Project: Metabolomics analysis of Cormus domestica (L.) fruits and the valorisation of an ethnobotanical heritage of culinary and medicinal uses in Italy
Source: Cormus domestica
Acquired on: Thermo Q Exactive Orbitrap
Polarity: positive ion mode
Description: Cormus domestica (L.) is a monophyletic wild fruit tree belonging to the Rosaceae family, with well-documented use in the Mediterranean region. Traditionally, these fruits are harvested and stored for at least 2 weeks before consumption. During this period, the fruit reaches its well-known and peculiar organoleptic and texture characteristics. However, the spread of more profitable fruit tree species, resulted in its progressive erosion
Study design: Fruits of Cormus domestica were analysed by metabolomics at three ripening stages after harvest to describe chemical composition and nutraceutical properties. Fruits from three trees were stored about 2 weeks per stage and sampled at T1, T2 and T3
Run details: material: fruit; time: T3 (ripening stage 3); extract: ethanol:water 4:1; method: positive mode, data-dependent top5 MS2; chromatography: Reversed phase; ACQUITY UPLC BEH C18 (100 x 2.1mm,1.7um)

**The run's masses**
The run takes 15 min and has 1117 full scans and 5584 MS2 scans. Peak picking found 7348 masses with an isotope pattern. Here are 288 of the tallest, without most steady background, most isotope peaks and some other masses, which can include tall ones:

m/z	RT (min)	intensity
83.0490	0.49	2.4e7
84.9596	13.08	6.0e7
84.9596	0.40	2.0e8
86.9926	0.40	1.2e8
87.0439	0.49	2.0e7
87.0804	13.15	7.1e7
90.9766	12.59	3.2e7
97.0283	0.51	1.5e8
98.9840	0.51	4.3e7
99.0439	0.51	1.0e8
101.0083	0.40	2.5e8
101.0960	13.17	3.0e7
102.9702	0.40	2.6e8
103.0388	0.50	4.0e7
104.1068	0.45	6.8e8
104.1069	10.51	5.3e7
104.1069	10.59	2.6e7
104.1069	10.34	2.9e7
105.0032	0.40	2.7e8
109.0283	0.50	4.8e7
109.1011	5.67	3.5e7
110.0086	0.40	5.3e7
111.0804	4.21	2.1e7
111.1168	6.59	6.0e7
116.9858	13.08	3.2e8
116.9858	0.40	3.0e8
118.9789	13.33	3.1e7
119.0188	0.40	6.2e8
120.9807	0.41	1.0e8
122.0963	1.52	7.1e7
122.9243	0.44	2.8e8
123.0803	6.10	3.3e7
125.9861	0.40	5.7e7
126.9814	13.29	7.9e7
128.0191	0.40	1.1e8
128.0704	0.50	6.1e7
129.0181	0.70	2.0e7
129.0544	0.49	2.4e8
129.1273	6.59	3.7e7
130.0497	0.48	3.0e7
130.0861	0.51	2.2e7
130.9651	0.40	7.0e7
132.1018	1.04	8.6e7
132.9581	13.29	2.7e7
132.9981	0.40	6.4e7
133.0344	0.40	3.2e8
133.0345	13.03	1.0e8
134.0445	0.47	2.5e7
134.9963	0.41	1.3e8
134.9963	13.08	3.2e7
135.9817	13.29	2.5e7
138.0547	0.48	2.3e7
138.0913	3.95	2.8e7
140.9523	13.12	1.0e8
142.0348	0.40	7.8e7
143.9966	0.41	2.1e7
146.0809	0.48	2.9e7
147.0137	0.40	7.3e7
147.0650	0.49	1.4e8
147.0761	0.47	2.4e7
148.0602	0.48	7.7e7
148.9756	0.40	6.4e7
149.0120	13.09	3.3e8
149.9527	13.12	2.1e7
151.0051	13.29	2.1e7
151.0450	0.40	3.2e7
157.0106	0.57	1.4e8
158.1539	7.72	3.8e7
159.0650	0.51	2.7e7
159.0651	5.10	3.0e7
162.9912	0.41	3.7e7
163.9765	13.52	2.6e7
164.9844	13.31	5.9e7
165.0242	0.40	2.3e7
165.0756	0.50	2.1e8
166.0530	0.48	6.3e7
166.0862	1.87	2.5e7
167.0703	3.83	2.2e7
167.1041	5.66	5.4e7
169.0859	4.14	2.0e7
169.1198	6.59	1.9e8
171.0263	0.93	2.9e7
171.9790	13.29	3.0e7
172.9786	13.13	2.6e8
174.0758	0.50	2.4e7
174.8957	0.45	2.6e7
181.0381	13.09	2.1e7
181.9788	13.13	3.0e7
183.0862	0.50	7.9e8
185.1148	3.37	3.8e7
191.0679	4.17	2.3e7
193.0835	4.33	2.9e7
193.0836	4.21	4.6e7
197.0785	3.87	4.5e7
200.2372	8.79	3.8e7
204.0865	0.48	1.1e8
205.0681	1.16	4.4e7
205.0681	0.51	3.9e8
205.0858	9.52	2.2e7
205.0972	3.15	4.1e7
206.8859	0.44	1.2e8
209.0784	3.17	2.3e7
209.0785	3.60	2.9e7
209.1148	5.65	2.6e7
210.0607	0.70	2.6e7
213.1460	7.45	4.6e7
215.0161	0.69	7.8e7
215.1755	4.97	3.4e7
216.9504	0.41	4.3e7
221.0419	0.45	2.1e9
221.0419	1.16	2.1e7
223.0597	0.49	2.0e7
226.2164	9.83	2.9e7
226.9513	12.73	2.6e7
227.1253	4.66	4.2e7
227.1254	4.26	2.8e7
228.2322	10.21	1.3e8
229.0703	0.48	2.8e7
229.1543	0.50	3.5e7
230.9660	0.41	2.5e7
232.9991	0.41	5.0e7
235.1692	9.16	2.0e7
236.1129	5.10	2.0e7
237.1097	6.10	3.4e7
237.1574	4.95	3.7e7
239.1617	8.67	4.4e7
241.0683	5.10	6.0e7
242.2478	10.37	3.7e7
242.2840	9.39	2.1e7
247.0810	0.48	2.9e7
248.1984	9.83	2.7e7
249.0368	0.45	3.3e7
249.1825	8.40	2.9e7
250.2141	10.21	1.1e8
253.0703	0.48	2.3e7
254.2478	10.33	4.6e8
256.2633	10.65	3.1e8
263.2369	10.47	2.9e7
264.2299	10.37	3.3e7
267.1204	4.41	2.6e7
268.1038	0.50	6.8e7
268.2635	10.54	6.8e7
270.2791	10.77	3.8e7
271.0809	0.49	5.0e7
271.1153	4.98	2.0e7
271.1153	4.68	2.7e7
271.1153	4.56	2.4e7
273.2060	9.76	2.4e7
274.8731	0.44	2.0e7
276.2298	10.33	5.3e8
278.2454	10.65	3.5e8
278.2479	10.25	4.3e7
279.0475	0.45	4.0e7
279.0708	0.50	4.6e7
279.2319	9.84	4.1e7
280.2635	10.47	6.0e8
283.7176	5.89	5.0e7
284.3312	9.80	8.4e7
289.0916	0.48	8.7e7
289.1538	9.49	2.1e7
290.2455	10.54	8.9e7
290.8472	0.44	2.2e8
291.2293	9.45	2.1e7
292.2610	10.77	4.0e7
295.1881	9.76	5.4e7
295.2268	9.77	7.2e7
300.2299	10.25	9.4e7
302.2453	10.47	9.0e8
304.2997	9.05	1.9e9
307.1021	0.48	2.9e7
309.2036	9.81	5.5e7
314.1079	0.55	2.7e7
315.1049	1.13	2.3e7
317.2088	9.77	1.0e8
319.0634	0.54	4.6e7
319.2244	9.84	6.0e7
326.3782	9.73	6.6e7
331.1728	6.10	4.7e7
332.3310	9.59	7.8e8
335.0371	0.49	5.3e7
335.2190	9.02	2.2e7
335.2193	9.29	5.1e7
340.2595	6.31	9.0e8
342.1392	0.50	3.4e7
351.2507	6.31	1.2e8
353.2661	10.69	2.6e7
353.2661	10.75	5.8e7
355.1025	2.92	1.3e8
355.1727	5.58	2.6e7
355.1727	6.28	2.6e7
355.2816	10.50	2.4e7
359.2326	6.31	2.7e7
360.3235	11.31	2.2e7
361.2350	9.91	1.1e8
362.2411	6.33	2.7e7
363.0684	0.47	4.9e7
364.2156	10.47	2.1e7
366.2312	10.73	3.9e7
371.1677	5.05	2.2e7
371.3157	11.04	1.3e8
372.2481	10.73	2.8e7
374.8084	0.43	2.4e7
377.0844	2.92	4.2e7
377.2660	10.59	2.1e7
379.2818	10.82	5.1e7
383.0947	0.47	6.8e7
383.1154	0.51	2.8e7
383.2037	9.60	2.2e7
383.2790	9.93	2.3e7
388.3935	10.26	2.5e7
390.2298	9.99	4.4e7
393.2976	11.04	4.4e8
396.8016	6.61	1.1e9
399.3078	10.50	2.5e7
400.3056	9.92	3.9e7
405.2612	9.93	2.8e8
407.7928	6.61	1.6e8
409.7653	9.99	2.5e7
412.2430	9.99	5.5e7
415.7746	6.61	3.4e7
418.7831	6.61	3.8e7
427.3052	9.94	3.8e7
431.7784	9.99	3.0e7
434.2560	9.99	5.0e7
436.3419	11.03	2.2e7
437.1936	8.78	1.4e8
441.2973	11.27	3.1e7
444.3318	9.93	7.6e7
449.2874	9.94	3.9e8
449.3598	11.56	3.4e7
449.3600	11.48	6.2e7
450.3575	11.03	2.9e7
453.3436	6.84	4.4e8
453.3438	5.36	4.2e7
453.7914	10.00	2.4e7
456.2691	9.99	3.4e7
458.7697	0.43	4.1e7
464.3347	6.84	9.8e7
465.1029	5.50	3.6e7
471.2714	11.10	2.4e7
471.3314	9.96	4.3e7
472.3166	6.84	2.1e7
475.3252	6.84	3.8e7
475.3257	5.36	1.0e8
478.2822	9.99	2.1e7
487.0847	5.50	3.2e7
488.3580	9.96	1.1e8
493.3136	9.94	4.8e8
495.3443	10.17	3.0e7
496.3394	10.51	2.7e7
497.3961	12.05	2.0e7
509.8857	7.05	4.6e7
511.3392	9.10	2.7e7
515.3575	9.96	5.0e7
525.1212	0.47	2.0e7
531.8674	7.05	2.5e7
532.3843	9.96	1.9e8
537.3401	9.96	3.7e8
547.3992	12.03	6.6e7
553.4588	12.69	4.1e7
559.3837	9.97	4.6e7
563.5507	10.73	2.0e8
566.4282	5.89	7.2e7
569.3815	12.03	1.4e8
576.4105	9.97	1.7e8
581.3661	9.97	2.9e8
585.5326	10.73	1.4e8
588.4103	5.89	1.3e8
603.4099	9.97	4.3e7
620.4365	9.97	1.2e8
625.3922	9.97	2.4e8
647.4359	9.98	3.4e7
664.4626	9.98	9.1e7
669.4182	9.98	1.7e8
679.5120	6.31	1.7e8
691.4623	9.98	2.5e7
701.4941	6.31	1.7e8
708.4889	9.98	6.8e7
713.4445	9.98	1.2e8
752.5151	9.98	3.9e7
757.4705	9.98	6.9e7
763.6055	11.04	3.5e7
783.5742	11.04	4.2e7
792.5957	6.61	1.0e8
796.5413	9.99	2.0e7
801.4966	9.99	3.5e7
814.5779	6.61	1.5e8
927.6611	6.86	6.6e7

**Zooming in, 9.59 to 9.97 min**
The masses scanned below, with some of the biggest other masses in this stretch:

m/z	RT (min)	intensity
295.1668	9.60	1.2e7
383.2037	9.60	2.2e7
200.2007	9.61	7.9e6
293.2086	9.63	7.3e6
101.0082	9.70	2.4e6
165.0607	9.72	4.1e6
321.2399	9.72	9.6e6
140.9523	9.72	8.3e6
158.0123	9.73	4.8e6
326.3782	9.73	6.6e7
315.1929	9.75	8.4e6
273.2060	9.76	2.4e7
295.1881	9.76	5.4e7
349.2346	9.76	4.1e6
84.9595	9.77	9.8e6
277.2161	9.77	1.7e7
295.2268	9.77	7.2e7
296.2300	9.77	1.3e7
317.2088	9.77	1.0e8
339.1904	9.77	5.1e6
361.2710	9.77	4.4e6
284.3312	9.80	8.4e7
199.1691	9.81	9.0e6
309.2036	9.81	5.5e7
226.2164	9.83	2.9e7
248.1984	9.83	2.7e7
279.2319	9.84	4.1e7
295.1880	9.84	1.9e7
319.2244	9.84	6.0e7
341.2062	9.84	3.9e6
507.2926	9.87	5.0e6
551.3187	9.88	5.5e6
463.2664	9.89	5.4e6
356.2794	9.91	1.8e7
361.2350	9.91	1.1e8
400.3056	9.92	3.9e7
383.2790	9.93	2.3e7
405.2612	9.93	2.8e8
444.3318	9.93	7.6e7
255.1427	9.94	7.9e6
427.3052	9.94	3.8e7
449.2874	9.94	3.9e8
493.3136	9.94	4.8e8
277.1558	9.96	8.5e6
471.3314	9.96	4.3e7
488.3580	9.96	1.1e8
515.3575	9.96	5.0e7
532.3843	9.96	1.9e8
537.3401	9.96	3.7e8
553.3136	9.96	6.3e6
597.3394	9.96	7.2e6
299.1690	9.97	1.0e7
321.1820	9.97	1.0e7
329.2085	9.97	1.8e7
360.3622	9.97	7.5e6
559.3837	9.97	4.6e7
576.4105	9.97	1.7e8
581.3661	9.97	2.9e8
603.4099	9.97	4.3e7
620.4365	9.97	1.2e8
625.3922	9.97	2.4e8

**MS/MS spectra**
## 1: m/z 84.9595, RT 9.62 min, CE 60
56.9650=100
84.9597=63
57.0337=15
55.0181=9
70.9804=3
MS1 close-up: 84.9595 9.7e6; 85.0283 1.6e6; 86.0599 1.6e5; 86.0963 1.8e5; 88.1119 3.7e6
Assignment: Likely inorganic or metal-containing ion.

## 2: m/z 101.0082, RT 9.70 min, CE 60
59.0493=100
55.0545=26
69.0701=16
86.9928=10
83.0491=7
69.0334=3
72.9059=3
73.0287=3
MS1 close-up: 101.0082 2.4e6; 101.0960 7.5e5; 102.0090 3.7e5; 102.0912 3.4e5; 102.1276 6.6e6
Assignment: Not annotated.

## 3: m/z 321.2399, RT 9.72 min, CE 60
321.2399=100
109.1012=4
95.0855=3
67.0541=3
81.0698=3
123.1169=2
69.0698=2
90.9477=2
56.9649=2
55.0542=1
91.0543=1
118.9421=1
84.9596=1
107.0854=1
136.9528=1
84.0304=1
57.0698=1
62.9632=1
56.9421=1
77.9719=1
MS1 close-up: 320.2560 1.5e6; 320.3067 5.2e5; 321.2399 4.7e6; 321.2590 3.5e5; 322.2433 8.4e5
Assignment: Likely formula C18H34O3 ([M+Na]+, ion C18H34NaO3+). This scan alone may not settle the call.
Annotated peaks:
- 55.0542 C4H7+
- 57.0698 C4H9+
- 67.0541 C5H7+
- 69.0698 C5H9+
- 81.0698 C6H9+
- 91.0543 C7H7+
- 95.0855 C7H11+
- 107.0854 C8H11+
- 109.1012 C8H13+
- 123.1169 C9H15+
- 321.2399 C18H34NaO3+ precursor
Chance of each structure for C18H34O3 [M+Na]+:
- FA 18:1+1O, CCCCCCCCC1OC1CCCCCCCC(=O)O (0.19)
- 12-Oxooctadecanoic acid, CCCCCCC(=O)CCCCCCCCCCC(=O)O (0.05)
- not listed (0.76)

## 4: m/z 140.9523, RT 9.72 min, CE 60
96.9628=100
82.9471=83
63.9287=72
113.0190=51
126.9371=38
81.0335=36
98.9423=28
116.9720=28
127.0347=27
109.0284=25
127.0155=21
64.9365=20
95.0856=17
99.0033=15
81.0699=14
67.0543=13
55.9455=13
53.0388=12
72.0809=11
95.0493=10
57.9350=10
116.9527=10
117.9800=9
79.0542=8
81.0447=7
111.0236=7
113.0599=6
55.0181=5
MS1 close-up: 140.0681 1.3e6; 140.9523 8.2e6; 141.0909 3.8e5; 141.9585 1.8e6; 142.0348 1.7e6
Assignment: Precursor loses C2H2O to 98.9423, CO2 to 96.9628.

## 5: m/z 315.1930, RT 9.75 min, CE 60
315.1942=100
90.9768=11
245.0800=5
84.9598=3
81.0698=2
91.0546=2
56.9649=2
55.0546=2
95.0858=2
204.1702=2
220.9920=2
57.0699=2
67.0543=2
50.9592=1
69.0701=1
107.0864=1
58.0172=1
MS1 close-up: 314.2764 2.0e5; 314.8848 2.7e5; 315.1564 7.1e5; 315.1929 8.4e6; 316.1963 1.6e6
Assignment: Ion formula C18H28NaO3+; adduct and structure open. Another ion of the same compound would help confirm this.

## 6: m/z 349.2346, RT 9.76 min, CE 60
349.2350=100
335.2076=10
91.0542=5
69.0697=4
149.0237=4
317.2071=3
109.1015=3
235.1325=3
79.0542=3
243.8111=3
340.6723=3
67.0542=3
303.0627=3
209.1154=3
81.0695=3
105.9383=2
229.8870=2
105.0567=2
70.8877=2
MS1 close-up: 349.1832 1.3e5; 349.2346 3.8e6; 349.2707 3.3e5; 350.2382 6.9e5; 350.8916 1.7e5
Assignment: Small ions: 109.1015 C8H13+, 91.0542 C7H7+, 81.0695 C6H9+, 79.0542 C6H7+, 69.0697 C5H9+, 67.0542 C5H7+. Commonly read as 91.0542 (benzyl or tropylium), though other structures fit.

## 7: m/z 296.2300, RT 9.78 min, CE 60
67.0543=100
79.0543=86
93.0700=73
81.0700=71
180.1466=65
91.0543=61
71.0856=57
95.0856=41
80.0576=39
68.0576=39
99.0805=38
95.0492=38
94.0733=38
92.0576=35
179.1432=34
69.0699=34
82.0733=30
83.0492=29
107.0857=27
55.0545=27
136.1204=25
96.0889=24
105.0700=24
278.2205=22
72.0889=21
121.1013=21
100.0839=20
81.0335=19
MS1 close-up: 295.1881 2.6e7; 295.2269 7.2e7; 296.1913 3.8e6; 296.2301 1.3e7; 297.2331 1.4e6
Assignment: Ion formula C18H31O3+; adduct and structure open. What was isolated is the M+1 isotope of that ion.

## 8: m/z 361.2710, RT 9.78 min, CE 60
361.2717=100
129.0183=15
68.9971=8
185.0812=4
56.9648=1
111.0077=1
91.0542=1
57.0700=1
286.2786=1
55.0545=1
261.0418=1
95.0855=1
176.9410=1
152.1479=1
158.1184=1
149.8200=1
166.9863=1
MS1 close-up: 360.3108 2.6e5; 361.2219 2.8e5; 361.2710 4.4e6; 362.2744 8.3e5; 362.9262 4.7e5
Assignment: Small ions: 129.0183 C5H5O4+, 111.0077 C5H3O3+, 95.0855 C7H11+, 91.0542 C7H7+, 57.0700 C4H9+, 55.0545 C4H7+.

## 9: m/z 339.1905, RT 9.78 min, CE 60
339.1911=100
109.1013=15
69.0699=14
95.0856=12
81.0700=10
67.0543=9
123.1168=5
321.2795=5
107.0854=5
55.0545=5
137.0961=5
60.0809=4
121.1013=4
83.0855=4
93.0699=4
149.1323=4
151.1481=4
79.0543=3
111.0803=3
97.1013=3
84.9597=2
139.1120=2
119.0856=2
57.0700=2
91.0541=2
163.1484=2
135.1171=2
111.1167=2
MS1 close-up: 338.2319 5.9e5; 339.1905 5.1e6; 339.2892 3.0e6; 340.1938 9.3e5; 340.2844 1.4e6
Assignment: Small ions: 163.1484 C12H19+, 151.1481 C11H19+, 149.1323 C11H17+, 139.1120 C9H15O+, 137.0961 C9H13O+, 135.1171 C10H15+, 123.1168 C9H15+, 121.1013 C9H13+, 119.0856 C9H11+, 111.1167 C8H15+, 111.0803 C7H11O+, 109.1013 C8H13+, 107.0854 C8H11+, 97.1013 C7H13+, 95.0856 C7H11+, 93.0699 C7H9+, 91.0541 C7H7+, 83.0855 C6H11+, 81.0700 C6H9+, 79.0543 C6H7+, 69.0699 C5H9+, 67.0543 C5H7+, 60.0809 C3H10N+, 57.0700 C4H9+, 55.0545 C4H7+.

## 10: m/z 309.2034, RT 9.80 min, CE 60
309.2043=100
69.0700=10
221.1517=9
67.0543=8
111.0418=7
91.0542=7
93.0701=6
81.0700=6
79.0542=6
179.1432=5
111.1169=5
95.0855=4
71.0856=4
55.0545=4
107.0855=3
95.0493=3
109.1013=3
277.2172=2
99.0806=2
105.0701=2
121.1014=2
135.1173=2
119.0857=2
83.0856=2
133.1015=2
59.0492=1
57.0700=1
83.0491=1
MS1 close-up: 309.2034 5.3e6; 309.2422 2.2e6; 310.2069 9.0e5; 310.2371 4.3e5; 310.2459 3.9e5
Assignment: [M+Na]+ of C16H30O4; best candidate, uncertain: 2,2,4-Trimethyl-1,3-pentadienol diisobutyrate, CC(C)C(=O)OCC(C)(C)C(OC(=O)C(C)C)C(C)C.
Annotated peaks:
- 55.0545 C4H7+
- 57.0700 C4H9+
- 59.0492 C3H7O+
- 67.0543 C5H7+
- 69.0700 C5H9+
- 71.0856 C5H11+
- 79.0542 C6H7+
- 81.0700 C6H9+
- 83.0491 C5H7O+
- 83.0856 C6H11+
- 91.0542 C7H7+
- 93.0701 C7H9+
- 95.0493 C6H7O+
- 95.0855 C7H11+
- 99.0806 C6H11O+
- 105.0701 C8H9+
- 107.0855 C8H11+
- 109.1013 C8H13+
- 111.0418 C4H8NaO2+
- 111.1169 C8H15+
- 119.0857 C9H11+
- 121.1014 C9H13+
- 133.1015 C10H13+
- 135.1173 C10H15+
- 179.1432 C12H19O+
- 221.1517 C12H22NaO2+ loss of C4H8O2
- 309.2043 C16H30NaO4+ precursor
Chance of each structure for C16H30O4 [M+Na]+:
- 2,2,4-Trimethyl-1,3-pentadienol diisobutyrate, CC(C)C(=O)OCC(C)(C)C(OC(=O)C(C)C)C(C)C (0.70)
- (3-butanoyloxy-2,2,4-trimethylpentyl) butanoate, CCCC(=O)OCC(C)(C)C(OC(=O)CCC)C(C)C (0.04)
- not listed (0.26)

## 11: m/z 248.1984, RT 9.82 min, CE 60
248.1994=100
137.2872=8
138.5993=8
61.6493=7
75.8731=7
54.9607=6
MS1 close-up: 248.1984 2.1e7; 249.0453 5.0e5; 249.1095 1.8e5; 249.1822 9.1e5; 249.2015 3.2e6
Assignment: Ion formula C14H27NNaO+; adduct and structure open. Another ion of the same compound would help confirm this.

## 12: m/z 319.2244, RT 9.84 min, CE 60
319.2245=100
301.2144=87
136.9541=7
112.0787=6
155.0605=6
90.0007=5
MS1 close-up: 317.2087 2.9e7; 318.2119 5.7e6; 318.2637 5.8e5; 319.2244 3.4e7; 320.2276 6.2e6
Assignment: Ion formula probably C18H32NaO3+.
Annotated peaks:
- 301.2144 C18H30NaO2+ loss of H2O
- 319.2245 C18H32NaO3+ precursor

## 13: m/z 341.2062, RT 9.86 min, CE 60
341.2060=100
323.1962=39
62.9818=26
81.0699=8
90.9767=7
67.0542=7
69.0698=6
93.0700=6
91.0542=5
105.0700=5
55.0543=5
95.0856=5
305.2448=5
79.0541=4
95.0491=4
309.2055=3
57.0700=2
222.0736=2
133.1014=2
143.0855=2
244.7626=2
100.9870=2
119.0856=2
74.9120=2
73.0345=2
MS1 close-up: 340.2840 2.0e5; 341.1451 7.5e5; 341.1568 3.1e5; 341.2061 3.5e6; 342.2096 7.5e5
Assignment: Precursor loses H2O to 323.1962. Small ions: 143.0855 C11H11+, 133.1014 C10H13+, 105.0700 C8H9+, 95.0856 C7H11+, 95.0491 C6H7O+, 93.0700 C7H9+, 91.0542 C7H7+, 81.0699 C6H9+, 79.0541 C6H7+, 69.0698 C5H9+, 67.0542 C5H7+, 57.0700 C4H9+, 55.0543 C4H7+.

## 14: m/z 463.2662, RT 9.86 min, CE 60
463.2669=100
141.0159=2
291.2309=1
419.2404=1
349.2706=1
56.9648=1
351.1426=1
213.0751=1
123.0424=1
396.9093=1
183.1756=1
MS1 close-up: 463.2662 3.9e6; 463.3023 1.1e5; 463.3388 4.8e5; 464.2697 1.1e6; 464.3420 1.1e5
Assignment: Ion formula probably C24H40NaO7+. Possibly formed in the source.
Annotated peaks:
- 123.0424 C5H8NaO2+
- 141.0159 C4H6NaO4+
- 213.0751 C10H13O5+
- 349.2706 C20H38NaO3+
- 351.1426 C16H24NaO7+
- 419.2404 C22H36NaO6+ loss of C2H4O
- 463.2669 C24H40NaO7+ precursor

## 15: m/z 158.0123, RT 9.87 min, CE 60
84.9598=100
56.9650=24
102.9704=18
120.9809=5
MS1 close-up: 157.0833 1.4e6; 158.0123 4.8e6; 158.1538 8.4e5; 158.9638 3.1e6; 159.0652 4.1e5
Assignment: Probably not a sample metabolite as such: calcium adduct ion, CaC4H8NO3+.

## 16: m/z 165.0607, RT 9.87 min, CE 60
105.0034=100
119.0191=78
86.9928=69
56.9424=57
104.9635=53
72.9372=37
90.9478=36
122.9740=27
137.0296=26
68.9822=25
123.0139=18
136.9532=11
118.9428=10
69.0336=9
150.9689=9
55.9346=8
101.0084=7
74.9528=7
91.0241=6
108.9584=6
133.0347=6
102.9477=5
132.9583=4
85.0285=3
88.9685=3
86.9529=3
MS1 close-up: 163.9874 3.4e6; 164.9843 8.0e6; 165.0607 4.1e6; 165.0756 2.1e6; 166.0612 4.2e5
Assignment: Probably not a sample metabolite as such: magnesium adduct ion, MgC4H13O5+. The spectrum may be mixed.

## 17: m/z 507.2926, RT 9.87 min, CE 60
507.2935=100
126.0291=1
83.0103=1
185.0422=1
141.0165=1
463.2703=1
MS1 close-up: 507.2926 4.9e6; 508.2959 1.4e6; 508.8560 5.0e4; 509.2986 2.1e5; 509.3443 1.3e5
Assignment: Likely formula C26H44O8 ([M+Na]+, ion C26H44NaO8+).
Annotated peaks:
- 83.0103 C2H4NaO2+
- 141.0165 C4H6NaO4+
- 185.0422 C6H10NaO5+
- 507.2935 C26H44NaO8+ precursor

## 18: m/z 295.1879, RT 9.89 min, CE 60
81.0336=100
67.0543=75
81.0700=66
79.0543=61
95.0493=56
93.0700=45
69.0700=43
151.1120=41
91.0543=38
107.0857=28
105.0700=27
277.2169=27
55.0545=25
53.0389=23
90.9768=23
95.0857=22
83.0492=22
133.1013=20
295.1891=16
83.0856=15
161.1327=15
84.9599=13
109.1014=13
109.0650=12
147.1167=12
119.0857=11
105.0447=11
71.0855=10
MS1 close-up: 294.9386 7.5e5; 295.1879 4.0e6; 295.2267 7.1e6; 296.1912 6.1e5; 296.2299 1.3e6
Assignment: Likely formula C15H28O4 ([M+Na]+, ion C15H28NaO4+). Another ion of the same compound would help confirm this. The spectrum may be mixed.
Annotated peaks:
- 53.0389 C4H5+
- 55.0545 C4H7+
- 67.0543 C5H7+
- 69.0700 C5H9+
- 71.0855 C5H11+
- 79.0543 C6H7+
- 81.0336 C5H5O+
- 81.0700 C6H9+
- 83.0492 C5H7O+
- 83.0856 C6H11+
- 91.0543 C7H7+
- 93.0700 C7H9+
- 95.0493 C6H7O+
- 95.0857 C7H11+
- 105.0700 C8H9+
- 107.0857 C8H11+
- 109.0650 C7H9O+
- 109.1014 C8H13+
- 119.0857 C9H11+
- 133.1013 C10H13+
- 147.1167 C11H15+
- 151.1120 C10H15O+
- 161.1327 C12H17+
- 295.1891 C15H28NaO4+ precursor

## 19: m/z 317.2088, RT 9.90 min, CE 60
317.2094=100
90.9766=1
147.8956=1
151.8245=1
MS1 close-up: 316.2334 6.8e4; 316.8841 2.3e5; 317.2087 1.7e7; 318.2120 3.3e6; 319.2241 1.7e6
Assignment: Ion formula C18H30NaO3+; adduct and structure open. Another ion of the same compound would help confirm this.

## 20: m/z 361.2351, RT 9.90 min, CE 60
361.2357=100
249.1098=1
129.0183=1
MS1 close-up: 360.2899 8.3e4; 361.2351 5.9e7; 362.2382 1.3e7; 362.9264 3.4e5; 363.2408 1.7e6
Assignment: Ion formula probably C20H34NaO4+.
Annotated peaks:
- 129.0183 C5H5O4+
- 249.1098 C12H18NaO4+
- 361.2357 C20H34NaO4+ precursor

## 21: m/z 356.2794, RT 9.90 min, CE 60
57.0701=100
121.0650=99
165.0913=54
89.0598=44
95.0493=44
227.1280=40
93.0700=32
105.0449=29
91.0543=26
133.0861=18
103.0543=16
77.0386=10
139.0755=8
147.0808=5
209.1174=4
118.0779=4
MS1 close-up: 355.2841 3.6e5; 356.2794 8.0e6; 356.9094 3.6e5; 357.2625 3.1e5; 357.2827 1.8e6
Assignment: [M+NH4]+ of C20H34O4, probably CC(C)(C)CC(C)(C)c1ccc(OCCOCCOCCO)cc1. Likely class: Benzene and substituted derivatives.
Annotated peaks:
- 57.0701 C4H9+ (*C(C)(C)C)
- 77.0386 C6H5+ phenyl
- 91.0543 C7H7+
- 93.0700 C7H9+
- 95.0493 C6H7O+
- 103.0543 C8H7+
- 121.0650 C8H9O+
- 139.0755 C8H11O2+
- 147.0808 C10H11O+
- 165.0913 C10H13O2+
- 227.1280 C12H19O4+ (*c1ccc(OCCOCCOCCO)cc1)
Chance of each structure for C20H34O4 [M+NH4]+:
- CC(C)(C)CC(C)(C)c1ccc(OCCOCCOCCO)cc1 (0.71)
- not listed (0.29)

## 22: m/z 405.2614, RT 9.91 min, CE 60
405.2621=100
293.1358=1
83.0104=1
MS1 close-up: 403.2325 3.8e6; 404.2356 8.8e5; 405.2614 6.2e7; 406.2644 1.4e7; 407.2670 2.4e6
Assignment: Ion formula probably C22H38NaO5+.
Annotated peaks:
- 83.0104 C2H4NaO2+
- 293.1358 C14H22NaO5+
- 405.2621 C22H38NaO5+ precursor

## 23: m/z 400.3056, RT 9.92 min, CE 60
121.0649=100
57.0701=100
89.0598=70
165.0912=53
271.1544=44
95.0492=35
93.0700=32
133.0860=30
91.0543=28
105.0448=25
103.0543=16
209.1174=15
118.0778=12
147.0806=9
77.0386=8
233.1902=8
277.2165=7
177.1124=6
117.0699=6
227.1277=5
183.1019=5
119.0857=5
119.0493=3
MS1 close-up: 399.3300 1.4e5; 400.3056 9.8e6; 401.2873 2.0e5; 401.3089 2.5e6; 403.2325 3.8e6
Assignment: Comes out with scan 22, and together they fit one molecule, C22H38O5, as [M+Na]+ there and [M+NH4]+ here. [M+NH4]+ of C22H38O5, probably Triton X-45(n=4), CC(C)(C)CC(C)(C)c1ccc(OCCOCCOCCOCCO)cc1. Likely class: Benzene and substituted derivatives.
Annotated peaks:
- 57.0701 C4H9+ (*C(C)(C)C)
- 77.0386 C6H5+ phenyl
- 91.0543 C7H7+
- 93.0700 C7H9+
- 95.0492 C6H7O+
- 103.0543 C8H7+
- 117.0699 C9H9+
- 118.0778 C9H10+•
- 119.0857 C9H11+
- 121.0649 C8H9O+
- 147.0806 C10H11O+
- 165.0912 C10H13O2+
- 183.1019 C10H15O3+
- 209.1174 C12H17O3+
- 227.1277 C12H19O4+
- 271.1544 C14H23O5+ (*c1ccc(OCCOCCOCCOCCO)cc1)
Chance of each structure for C22H38O5 [M+NH4]+:
- Triton X-45(n=4), CC(C)(C)CC(C)(C)c1ccc(OCCOCCOCCOCCO)cc1 (0.76)
- not listed (0.24)

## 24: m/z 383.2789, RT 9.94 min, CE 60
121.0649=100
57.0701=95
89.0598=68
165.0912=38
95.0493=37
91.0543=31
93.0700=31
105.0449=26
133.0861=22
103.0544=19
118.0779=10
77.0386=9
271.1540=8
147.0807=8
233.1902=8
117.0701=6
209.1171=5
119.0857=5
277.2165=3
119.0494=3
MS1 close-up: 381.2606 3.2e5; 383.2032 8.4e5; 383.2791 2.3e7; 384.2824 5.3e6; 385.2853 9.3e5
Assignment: Appears at about the same time as scan 23, and the two masses fit one molecule, C22H38O5, as [M+NH4]+ there and [M+H]+ here. [M+H]+ of C22H38O5, probably Triton X-45(n=4), CC(C)(C)CC(C)(C)c1ccc(OCCOCCOCCOCCO)cc1.
Annotated peaks:
- 57.0701 C4H9+ (*C(C)(C)C)
- 77.0386 C6H5+ phenyl
- 91.0543 C7H7+
- 93.0700 C7H9+
- 95.0493 C6H7O+
- 103.0544 C8H7+
- 117.0701 C9H9+
- 119.0857 C9H11+
- 121.0649 C8H9O+
- 147.0807 C10H11O+
- 165.0912 C10H13O2+
- 209.1171 C12H17O3+
- 233.1902 C16H25O+ (*CCOc1ccc(C(C)(C)CC(C)(C)C)cc1)
- 271.1540 C14H23O5+ (*c1ccc(OCCOCCOCCOCCO)cc1)
Chance of each structure for C22H38O5 [M+H]+:
- Triton X-45(n=4), CC(C)(C)CC(C)(C)c1ccc(OCCOCCOCCOCCO)cc1 (0.75)
- not listed (0.25)

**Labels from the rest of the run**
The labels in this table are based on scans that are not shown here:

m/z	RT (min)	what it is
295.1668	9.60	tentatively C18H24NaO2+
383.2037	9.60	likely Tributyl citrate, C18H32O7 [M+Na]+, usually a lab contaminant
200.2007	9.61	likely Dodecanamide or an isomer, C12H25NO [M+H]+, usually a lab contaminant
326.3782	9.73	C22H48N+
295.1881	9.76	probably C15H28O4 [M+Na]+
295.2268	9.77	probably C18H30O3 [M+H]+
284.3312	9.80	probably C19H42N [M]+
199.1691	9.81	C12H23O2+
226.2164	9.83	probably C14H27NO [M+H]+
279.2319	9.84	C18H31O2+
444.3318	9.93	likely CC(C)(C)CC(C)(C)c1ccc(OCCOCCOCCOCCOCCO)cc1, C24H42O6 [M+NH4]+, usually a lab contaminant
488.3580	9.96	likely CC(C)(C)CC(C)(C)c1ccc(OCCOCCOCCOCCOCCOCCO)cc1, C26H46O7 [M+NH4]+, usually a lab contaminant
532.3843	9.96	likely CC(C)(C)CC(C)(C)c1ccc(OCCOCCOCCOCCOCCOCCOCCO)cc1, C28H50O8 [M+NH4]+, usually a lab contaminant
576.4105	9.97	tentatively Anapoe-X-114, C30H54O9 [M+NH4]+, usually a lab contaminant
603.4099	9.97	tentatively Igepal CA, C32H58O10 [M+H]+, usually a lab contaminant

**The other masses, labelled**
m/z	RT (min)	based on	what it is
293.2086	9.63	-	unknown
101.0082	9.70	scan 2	unknown
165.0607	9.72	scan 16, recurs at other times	probably a magnesium adduct ion (perhaps background, or a peak's tail)
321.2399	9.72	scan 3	probably C18H34O3 [M+Na]+
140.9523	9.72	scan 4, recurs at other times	unknown (perhaps background, or a peak's tail)
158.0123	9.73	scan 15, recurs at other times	probably a calcium adduct ion (perhaps background, or a peak's tail)
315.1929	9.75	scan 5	probably C18H28NaO3+
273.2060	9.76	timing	probably [M+H]+ of the molecule that gives 295.1881 (C15H28O4)
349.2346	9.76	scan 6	unknown
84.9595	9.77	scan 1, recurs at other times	probably an inorganic or metal-containing ion (perhaps background, or a peak's tail)
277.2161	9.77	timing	probably [M+H-H2O]+ of the molecule that gives 295.2268 (C18H30O3)
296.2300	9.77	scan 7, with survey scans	probably an isotope peak of 295.2268
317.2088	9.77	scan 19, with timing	probably [M+Na]+ of the molecule that gives 295.2268 (C18H30O3)
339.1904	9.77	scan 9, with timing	probably [M+2Na-H]+ of the molecule that gives 295.2268 (C18H30O3)
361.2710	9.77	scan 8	unknown
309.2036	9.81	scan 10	tentatively 2,2,4-Trimethyl-1,3-pentadienol diisobutyrate, C16H30O4 [M+Na]+, usually a lab contaminant
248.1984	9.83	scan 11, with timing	probably [M+Na]+ of the molecule that gives 226.2164 (C14H27NO)
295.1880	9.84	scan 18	probably C15H28O4 [M+Na]+ (the spectrum may be mixed)
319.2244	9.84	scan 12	tentatively C18H32NaO3+
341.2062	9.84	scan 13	unknown
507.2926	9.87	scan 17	probably C26H44O8 [M+Na]+, in a PEG-type series, so probably a contaminant
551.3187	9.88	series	probably a PEG-type polymer or detergent, one of a series with steps of C2H4O
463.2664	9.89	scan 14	tentatively C24H40NaO7+, in a PEG-type series, so probably a contaminant
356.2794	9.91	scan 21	likely CC(C)(C)CC(C)(C)c1ccc(OCCOCCOCCO)cc1, C20H34O4 [M+NH4]+, usually a lab contaminant
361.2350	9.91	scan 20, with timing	probably [M+Na]+ of the molecule that gives 356.2794 (likely CC(C)(C)CC(C)(C)c1ccc(OCCOCCOCCO)cc1), usually a lab contaminant
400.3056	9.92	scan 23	likely Triton X-45(n=4), C22H38O5 [M+NH4]+, usually a lab contaminant
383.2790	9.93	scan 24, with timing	probably [M+H]+ of the molecule that gives 400.3056 (likely Triton X-45(n=4)), usually a lab contaminant
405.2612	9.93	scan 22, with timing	probably [M+Na]+ of the molecule that gives 400.3056 (likely Triton X-45(n=4)), usually a lab contaminant
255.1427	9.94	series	probably a PEG-type polymer or detergent, one of a series with steps of C2H4O
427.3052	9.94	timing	probably [M+H]+ of the molecule that gives 444.3318 (likely CC(C)(C)CC(C)(C)c1ccc(OCCOCCOCCOCCOCCO)cc1), usually a lab contaminant
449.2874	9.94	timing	probably [M+Na]+ of the molecule that gives 444.3318 (likely CC(C)(C)CC(C)(C)c1ccc(OCCOCCOCCOCCOCCO)cc1), usually a lab contaminant
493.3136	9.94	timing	probably [M+Na]+ of the molecule that gives 488.3580 (C26H46O7), usually a lab contaminant
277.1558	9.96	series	probably a PEG-type polymer or detergent, one of a series with steps of C2H4O
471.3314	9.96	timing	probably [M+H]+ of the molecule that gives 488.3580 (C26H46O7), usually a lab contaminant
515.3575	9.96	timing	probably [M+H]+ of the molecule that gives 532.3843 (C28H50O8), usually a lab contaminant
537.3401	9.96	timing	probably [M+Na]+ of the molecule that gives 532.3843 (C28H50O8), usually a lab contaminant
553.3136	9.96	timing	probably [M+K]+ of the molecule that gives 532.3843 (C28H50O8), usually a lab contaminant
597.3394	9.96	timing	probably [M+K]+ of the molecule that gives 576.4105 (tentatively Anapoe-X-114), usually a lab contaminant
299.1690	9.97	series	probably a PEG-type polymer or detergent, one of a series with steps of C2H4O
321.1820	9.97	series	probably a PEG-type polymer or detergent, one of a series with steps of C2H4O
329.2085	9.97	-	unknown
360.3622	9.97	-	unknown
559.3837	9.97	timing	probably [M+H]+ of the molecule that gives 576.4105 (tentatively Anapoe-X-114), usually a lab contaminant
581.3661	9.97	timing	probably [M+Na]+ of the molecule that gives 576.4105 (tentatively Anapoe-X-114), usually a lab contaminant
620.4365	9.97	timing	probably [M+NH4]+ of the molecule that gives 603.4099 (tentatively Igepal CA), usually a lab contaminant
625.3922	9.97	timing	probably [M+Na]+ of the molecule that gives 603.4099 (tentatively Igepal CA), usually a lab contaminant

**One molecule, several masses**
- At 9.76 min, 2 masses probably come from one molecule, C15H28O4: 295.1881 [M+Na]+ and 273.2060 [M+H]+.
- At 9.77 min, 4 masses probably come from one molecule, C18H30O3: 295.2268 [M+H]+, 317.2088 [M+Na]+, 277.2161 [M+H-H2O]+ and 339.1904 [M+2Na-H]+.
- At 9.83 min, 2 masses probably come from one molecule, C14H27NO: 226.2164 [M+H]+ and 248.1984 [M+Na]+.
- At 9.91 min, 2 masses probably come from one molecule, likely CC(C)(C)CC(C)(C)c1ccc(OCCOCCOCCO)cc1 (C20H34O4), usually a lab contaminant: 356.2794 [M+NH4]+ and 361.2350 [M+Na]+.
- At 9.92 min, 3 masses probably come from one molecule, likely Triton X-45(n=4) (C22H38O5), usually a lab contaminant: 400.3056 [M+NH4]+, 383.2790 [M+H]+ and 405.2612 [M+Na]+.
- At 9.93 min, 3 masses probably come from one molecule, likely CC(C)(C)CC(C)(C)c1ccc(OCCOCCOCCOCCOCCO)cc1 (C24H42O6), usually a lab contaminant: 444.3318 [M+NH4]+, 427.3052 [M+H]+ and 449.2874 [M+Na]+.
- At 9.96 min, 4 masses probably come from one molecule, likely CC(C)(C)CC(C)(C)c1ccc(OCCOCCOCCOCCOCCOCCOCCO)cc1 (C28H50O8), usually a lab contaminant: 532.3843 [M+NH4]+, 515.3575 [M+H]+, 537.3401 [M+Na]+ and 553.3136 [M+K]+.
- At 9.96 min, 3 masses probably come from one molecule, likely CC(C)(C)CC(C)(C)c1ccc(OCCOCCOCCOCCOCCOCCO)cc1 (C26H46O7), usually a lab contaminant: 488.3580 [M+NH4]+, 471.3314 [M+H]+ and 493.3136 [M+Na]+.
- At 9.97 min, 4 masses probably come from one molecule, tentatively Anapoe-X-114 (C30H54O9), usually a lab contaminant: 576.4105 [M+NH4]+, 559.3837 [M+H]+, 581.3661 [M+Na]+ and 597.3394 [M+K]+.
- At 9.97 min, 3 masses probably come from one molecule, tentatively Igepal CA (C32H58O10), usually a lab contaminant: 603.4099 [M+H]+, 625.3922 [M+Na]+ and 620.4365 [M+NH4]+.